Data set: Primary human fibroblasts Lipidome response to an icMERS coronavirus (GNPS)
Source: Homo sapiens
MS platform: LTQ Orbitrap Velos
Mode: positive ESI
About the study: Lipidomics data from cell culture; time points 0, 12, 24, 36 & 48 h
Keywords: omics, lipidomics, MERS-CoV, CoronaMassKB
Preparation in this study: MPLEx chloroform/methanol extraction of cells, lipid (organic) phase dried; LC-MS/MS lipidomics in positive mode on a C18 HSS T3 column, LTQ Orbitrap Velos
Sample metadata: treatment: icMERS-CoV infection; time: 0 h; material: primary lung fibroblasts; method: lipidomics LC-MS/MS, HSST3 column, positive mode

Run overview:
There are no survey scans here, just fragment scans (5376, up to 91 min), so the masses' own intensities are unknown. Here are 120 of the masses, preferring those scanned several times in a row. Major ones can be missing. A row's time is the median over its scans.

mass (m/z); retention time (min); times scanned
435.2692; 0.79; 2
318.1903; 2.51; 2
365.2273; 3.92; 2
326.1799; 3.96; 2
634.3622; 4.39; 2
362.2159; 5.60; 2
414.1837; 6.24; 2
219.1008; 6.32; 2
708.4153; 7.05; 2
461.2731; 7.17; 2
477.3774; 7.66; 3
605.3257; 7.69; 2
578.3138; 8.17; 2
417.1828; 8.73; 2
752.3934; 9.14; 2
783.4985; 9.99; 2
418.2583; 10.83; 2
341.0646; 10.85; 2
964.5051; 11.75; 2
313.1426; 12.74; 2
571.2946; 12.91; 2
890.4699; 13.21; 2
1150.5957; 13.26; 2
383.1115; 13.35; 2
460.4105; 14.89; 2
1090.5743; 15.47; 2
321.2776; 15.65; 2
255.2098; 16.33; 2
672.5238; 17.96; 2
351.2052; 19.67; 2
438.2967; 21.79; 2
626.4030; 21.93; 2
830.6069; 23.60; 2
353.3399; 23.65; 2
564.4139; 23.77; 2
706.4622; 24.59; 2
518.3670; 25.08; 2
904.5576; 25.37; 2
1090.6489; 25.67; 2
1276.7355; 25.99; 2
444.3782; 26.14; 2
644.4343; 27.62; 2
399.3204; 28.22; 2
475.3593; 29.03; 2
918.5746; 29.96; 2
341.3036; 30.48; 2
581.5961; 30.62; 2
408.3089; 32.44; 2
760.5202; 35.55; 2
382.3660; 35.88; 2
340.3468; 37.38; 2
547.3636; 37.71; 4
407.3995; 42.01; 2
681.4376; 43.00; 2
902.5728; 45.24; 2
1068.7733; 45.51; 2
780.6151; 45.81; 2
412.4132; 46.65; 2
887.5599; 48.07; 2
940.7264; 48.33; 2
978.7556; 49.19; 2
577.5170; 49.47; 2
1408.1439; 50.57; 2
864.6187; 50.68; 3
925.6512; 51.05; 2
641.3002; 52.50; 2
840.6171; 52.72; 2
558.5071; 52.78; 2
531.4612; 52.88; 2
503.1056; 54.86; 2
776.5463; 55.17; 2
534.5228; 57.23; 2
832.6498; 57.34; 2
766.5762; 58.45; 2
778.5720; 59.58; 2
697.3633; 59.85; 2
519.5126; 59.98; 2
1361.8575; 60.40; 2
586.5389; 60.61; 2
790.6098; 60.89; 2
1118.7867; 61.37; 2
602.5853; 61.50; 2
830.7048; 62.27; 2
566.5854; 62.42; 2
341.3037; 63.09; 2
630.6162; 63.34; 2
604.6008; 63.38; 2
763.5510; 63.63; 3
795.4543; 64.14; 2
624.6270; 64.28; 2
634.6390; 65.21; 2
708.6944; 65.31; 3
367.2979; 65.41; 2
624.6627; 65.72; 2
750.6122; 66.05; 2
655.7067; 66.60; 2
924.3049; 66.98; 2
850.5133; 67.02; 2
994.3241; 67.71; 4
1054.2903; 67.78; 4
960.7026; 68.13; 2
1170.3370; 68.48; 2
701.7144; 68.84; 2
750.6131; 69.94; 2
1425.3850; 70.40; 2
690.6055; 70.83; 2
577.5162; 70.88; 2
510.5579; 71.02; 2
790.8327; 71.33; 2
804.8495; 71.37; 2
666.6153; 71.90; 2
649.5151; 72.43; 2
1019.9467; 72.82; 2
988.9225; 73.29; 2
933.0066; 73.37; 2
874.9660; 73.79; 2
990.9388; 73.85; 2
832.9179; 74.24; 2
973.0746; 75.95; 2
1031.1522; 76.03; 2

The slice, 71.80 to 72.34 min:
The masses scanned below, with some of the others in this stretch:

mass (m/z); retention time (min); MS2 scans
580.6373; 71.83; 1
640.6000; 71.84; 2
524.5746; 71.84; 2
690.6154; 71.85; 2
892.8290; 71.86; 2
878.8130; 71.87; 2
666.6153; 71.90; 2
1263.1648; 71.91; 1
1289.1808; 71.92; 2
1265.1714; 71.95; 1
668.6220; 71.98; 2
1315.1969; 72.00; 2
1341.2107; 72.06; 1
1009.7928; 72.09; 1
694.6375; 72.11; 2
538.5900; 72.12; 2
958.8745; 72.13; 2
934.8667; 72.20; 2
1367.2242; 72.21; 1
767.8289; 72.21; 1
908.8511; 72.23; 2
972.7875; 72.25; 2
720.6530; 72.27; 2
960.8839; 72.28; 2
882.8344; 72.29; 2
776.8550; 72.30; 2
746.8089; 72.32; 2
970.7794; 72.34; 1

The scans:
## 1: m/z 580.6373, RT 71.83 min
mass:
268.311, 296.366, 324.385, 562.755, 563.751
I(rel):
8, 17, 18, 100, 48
Reads as inorganic or metal-containing ion.

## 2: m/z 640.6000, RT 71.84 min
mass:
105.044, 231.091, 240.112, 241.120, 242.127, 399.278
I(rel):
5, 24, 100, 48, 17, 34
Best ion formula, uncertain: C43H78NO2+. A better scan would help confirm this.

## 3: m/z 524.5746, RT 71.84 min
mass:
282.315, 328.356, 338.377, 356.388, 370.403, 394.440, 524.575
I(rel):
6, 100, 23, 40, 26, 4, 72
Composition C35H74NO+; not identified further. Class: Organonitrogen compounds.
Assigned peaks: 524.575: C35H74NO+ (precursor) | 394.440: C27H56N+ | 370.403: C24H52NO+ | 356.388: C23H50NO+ | 338.377: C23H48N+ | 328.356: C21H46NO+ | 282.315: C19H40N+

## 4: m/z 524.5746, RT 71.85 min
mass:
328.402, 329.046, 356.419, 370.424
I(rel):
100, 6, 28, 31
Composition C35H74NO+; not identified further. A better scan would help confirm this. Much of the strong signal is not assigned to this ion.

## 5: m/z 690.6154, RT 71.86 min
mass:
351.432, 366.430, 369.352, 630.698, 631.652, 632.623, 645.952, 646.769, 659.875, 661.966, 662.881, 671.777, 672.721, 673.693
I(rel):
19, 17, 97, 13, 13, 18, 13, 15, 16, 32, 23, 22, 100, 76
Lipid: CE 20:4 (C47H76O2, [M+NH4]+).
Assigned peaks: 632.623: C46H80+•

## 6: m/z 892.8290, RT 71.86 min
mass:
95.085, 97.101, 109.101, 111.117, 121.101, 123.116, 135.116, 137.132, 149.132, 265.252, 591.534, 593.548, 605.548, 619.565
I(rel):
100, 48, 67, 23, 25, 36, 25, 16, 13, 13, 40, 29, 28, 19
triacylglycerol; TG 53:1; C56H106O6; [M+NH4]+.
Assigned peaks: 619.565: C40H75O4+ | 605.548: C39H73O4+ | 593.548: C38H73O4+ | 591.534: C38H71O4+ | 265.252: C18H33O+ | 149.132: C11H17+ | 137.132: C10H17+ | 135.116: C10H15+ | 123.116: C9H15+ | 121.101: C9H13+ | 111.117: C8H15+ | 109.101: C8H13+ | 97.101: C7H13+ | 95.085: C7H11+

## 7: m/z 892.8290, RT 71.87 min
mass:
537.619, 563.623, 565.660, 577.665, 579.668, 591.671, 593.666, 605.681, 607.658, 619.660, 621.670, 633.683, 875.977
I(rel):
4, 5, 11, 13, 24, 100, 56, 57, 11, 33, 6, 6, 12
Best ion formula, uncertain: C56H110NO6+. A better scan would help confirm this.

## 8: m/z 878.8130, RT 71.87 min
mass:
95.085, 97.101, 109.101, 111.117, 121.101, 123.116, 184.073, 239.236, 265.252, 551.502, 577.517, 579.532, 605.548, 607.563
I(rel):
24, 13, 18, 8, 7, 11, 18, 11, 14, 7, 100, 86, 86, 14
[M+NH4]+ of TG 52:1, C55H104O6 (rule-based lipid annotation).
Assigned peaks: 607.563: C39H75O4+ | 605.548: C39H73O4+ | 579.532: C37H71O4+ | 577.517: C37H69O4+ | 551.502: C35H67O4+ | 265.252: C18H33O+ | 239.236: C16H31O+ | 123.116: C9H15+ | 121.101: C9H13+ | 111.117: C8H15+ | 109.101: C8H13+ | 97.101: C7H13+ | 95.085: C7H11+

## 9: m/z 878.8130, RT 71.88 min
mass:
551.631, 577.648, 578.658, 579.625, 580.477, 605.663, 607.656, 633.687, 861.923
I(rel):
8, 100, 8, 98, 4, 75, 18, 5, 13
Best ion formula, uncertain: C55H108NO6+.

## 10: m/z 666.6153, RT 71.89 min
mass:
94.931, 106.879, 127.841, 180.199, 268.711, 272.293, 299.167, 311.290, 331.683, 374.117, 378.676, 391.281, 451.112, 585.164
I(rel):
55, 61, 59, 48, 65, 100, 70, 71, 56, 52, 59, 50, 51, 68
Best ion formula, uncertain: C45H80NO2+. A better scan would help confirm this.

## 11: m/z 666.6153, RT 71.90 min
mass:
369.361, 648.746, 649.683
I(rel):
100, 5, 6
Best ion formula, uncertain: C45H80NO2+.

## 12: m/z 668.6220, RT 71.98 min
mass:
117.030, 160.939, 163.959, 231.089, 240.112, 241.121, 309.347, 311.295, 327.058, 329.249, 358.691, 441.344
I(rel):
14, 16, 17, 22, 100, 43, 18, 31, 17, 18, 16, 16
Best ion formula, uncertain: C45H80NO2+. The selected precursor is its M+2 isotope peak.

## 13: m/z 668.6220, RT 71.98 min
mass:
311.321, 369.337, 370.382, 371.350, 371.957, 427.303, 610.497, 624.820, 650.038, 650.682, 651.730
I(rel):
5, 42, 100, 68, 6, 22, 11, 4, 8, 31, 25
Best ion formula, uncertain: C45H80NO2+. The selected precursor is its M+2 isotope peak.

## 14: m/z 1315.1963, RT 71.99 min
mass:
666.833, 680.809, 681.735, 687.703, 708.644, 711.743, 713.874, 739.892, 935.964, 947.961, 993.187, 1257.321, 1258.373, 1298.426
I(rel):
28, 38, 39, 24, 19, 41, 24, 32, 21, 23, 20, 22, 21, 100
Best ion formula, uncertain: C90H156NO4+. Another ion of the same compound would help confirm this. Much of the strong signal is not assigned to this ion.

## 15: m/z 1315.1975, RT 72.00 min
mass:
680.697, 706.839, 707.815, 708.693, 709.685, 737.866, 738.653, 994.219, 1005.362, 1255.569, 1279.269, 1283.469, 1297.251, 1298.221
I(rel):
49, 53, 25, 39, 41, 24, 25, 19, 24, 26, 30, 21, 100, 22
Best ion formula, uncertain: C90H156NO4+. Another ion of the same compound would help confirm this. Much of the strong signal is not assigned to this ion.

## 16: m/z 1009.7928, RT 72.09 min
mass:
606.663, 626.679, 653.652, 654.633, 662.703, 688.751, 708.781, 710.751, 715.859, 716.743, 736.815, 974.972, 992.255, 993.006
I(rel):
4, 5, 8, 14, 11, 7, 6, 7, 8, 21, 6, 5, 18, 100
Best ion formula, uncertain: C65H105N2O6+. Another ion of the same compound would help confirm this. Much of the strong signal is not assigned to this ion.

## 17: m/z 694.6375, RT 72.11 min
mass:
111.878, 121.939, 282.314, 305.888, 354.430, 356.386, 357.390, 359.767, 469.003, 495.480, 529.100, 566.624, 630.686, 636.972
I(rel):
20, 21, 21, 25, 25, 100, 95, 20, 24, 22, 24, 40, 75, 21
Best ion formula, uncertain: C47H82NO2+. The selected precursor is its M+2 isotope peak.

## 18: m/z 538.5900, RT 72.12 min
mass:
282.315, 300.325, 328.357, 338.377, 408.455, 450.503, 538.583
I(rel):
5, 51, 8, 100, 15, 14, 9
C36H76NO+; most likely C36H75NO as [M+H]+. No structure assigned. Class: Organonitrogen compounds.
Assigned peaks: 450.503: C31H64N+ | 408.455: C28H58N+ | 338.377: C23H48N+ | 328.357: C21H46NO+ | 300.325: C19H42NO+ | 282.315: C19H40N+

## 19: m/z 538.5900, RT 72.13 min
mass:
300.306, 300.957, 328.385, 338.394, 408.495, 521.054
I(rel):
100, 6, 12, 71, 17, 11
Best ion formula, uncertain: C36H76NO+. A better scan would help confirm this. Much of the strong signal is not assigned to this ion.

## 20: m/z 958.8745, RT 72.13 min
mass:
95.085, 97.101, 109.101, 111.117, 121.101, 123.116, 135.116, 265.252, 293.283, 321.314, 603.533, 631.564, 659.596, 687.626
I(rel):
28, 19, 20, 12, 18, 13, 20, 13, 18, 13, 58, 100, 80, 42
Level 3: TG 58:3 | C61H112O6 | [M+NH4]+. Only the total of carbons and double bonds is known.
Assigned peaks: 687.626: C45H83O4+ | 659.596: C43H79O4+ | 631.564: C41H75O4+ | 603.533: C39H71O4+ | 321.314: C22H41O+ | 293.283: C20H37O+ | 265.252: C18H33O+ | 135.116: C10H15+ | 123.116: C9H15+ | 121.101: C9H13+ | 111.117: C8H15+ | 109.101: C8H13+ | 97.101: C7H13+ | 95.085: C7H11+

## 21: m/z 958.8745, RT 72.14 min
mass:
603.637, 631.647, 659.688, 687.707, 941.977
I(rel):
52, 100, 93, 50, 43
Best ion formula, uncertain: C61H116NO6+.

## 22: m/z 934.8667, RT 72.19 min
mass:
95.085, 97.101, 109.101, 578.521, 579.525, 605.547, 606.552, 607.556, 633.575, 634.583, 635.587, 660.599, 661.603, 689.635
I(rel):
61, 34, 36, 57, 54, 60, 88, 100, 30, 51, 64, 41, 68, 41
Best ion formula, uncertain: C59H114NO6+. The selected precursor is its M+2 isotope peak.

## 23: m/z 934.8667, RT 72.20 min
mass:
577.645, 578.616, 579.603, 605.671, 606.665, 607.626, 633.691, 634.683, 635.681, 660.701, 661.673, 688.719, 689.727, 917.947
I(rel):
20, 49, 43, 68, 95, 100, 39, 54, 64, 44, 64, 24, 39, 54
Composition C59H114NO6+; not identified further. Class: Glycerolipids. The selected precursor is its M+2 isotope peak.

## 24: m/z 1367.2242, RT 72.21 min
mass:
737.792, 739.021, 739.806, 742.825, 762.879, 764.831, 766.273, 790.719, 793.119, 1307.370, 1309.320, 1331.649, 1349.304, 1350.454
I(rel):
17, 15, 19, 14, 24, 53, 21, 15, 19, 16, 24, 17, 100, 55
Best ion formula, uncertain: C94H160NO4+. Another ion of the same compound would help confirm this.

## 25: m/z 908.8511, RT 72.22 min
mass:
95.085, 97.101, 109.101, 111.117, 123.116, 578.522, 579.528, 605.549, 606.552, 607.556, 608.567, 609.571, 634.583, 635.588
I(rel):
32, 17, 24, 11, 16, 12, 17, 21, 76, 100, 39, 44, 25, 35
Low-mass fragments fit 123.116 C9H15+, 111.117 C8H15+, 109.101 C8H13+, 97.101 C7H13+, 95.085 C7H11+. No confident formula. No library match.

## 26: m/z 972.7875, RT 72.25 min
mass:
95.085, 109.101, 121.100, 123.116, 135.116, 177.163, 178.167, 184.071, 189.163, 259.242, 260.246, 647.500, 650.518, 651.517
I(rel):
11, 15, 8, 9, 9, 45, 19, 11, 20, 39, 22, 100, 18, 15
Low-mass fragments fit 135.116 C10H15+, 123.116 C9H15+, 109.101 C8H13+, 95.085 C7H11+. No confident formula. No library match.

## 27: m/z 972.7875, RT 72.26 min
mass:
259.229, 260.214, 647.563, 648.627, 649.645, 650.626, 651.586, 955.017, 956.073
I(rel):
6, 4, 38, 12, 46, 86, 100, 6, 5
Best ion formula, uncertain: C63H104NO6+. The selected precursor is its M+2 isotope peak.

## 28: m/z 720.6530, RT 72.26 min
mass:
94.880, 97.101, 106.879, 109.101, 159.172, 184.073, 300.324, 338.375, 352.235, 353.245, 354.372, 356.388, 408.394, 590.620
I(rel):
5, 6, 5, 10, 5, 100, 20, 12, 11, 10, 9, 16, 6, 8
Low-mass fragments fit 109.101 C8H13+, 97.101 C7H13+. No confident formula. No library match.

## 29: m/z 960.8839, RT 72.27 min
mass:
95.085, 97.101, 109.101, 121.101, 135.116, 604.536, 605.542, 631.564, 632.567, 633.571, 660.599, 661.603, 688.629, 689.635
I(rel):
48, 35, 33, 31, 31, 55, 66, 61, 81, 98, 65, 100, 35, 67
Best ion formula, uncertain: C61H116NO6+. The selected precursor is its M+2 isotope peak.

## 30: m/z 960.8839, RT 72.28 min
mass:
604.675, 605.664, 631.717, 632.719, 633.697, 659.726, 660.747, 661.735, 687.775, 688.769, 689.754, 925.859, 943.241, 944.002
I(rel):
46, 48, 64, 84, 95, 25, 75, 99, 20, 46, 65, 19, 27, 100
Best ion formula, uncertain: C61H116NO6+. The selected precursor is its M+2 isotope peak.

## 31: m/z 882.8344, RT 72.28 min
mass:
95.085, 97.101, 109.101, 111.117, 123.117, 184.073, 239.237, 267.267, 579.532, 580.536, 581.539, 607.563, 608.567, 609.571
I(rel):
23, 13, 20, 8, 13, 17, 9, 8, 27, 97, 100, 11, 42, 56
Best ion formula, uncertain: C55H110NO6+. The selected precursor is its M+2 isotope peak.

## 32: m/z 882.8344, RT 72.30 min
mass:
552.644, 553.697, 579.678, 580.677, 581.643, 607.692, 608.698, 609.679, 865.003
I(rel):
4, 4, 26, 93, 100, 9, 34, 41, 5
Best ion formula, uncertain: C55H110NO6+. The selected precursor is its M+2 isotope peak.

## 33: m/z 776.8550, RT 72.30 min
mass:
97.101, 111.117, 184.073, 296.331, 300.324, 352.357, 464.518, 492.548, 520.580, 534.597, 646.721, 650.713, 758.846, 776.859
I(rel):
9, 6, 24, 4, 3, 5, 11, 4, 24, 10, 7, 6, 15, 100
Neutral losses: H2O to 758.846. Low-mass fragments fit 111.117 C8H15+, 97.101 C7H13+. No confident formula. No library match.

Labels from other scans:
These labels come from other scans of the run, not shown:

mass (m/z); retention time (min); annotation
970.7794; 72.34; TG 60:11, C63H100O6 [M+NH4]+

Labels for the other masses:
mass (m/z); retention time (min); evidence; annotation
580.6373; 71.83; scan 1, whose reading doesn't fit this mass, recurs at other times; unlabelled (perhaps background, or a peak's tail)
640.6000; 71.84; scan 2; tentatively C43H78NO2+
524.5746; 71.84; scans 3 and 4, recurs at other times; C35H74NO+ (perhaps background, or a peak's tail)
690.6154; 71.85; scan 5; CE 20:4, C47H76O2 [M+NH4]+
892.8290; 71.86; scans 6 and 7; TG 53:1, C56H106O6 [M+NH4]+
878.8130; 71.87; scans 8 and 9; TG 52:1, C55H104O6 [M+NH4]+
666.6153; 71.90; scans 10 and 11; tentatively C45H80NO2+
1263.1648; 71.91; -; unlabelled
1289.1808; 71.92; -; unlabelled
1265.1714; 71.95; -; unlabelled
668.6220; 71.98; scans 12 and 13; perhaps an isotope peak of C45H80NO2+
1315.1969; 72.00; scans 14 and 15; tentatively C90H156NO4+ (the spectrum may be mixed)
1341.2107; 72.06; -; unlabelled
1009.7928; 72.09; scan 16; tentatively C65H105N2O6+ (the spectrum may be mixed)
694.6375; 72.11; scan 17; perhaps an isotope peak of C47H82NO2+
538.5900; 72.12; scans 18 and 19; probably C36H75NO [M+H]+
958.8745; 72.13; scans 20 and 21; TG 58:3, C61H112O6 [M+NH4]+
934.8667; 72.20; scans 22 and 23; perhaps an isotope peak of C59H114NO6+
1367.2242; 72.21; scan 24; tentatively C94H160NO4+
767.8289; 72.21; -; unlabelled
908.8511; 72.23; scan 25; unlabelled
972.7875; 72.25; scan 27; perhaps an isotope peak of C63H104NO6+
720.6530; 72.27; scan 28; unlabelled
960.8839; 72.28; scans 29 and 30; perhaps an isotope peak of C61H116NO6+
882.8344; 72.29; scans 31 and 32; perhaps an isotope peak of C55H110NO6+
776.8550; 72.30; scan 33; unlabelled
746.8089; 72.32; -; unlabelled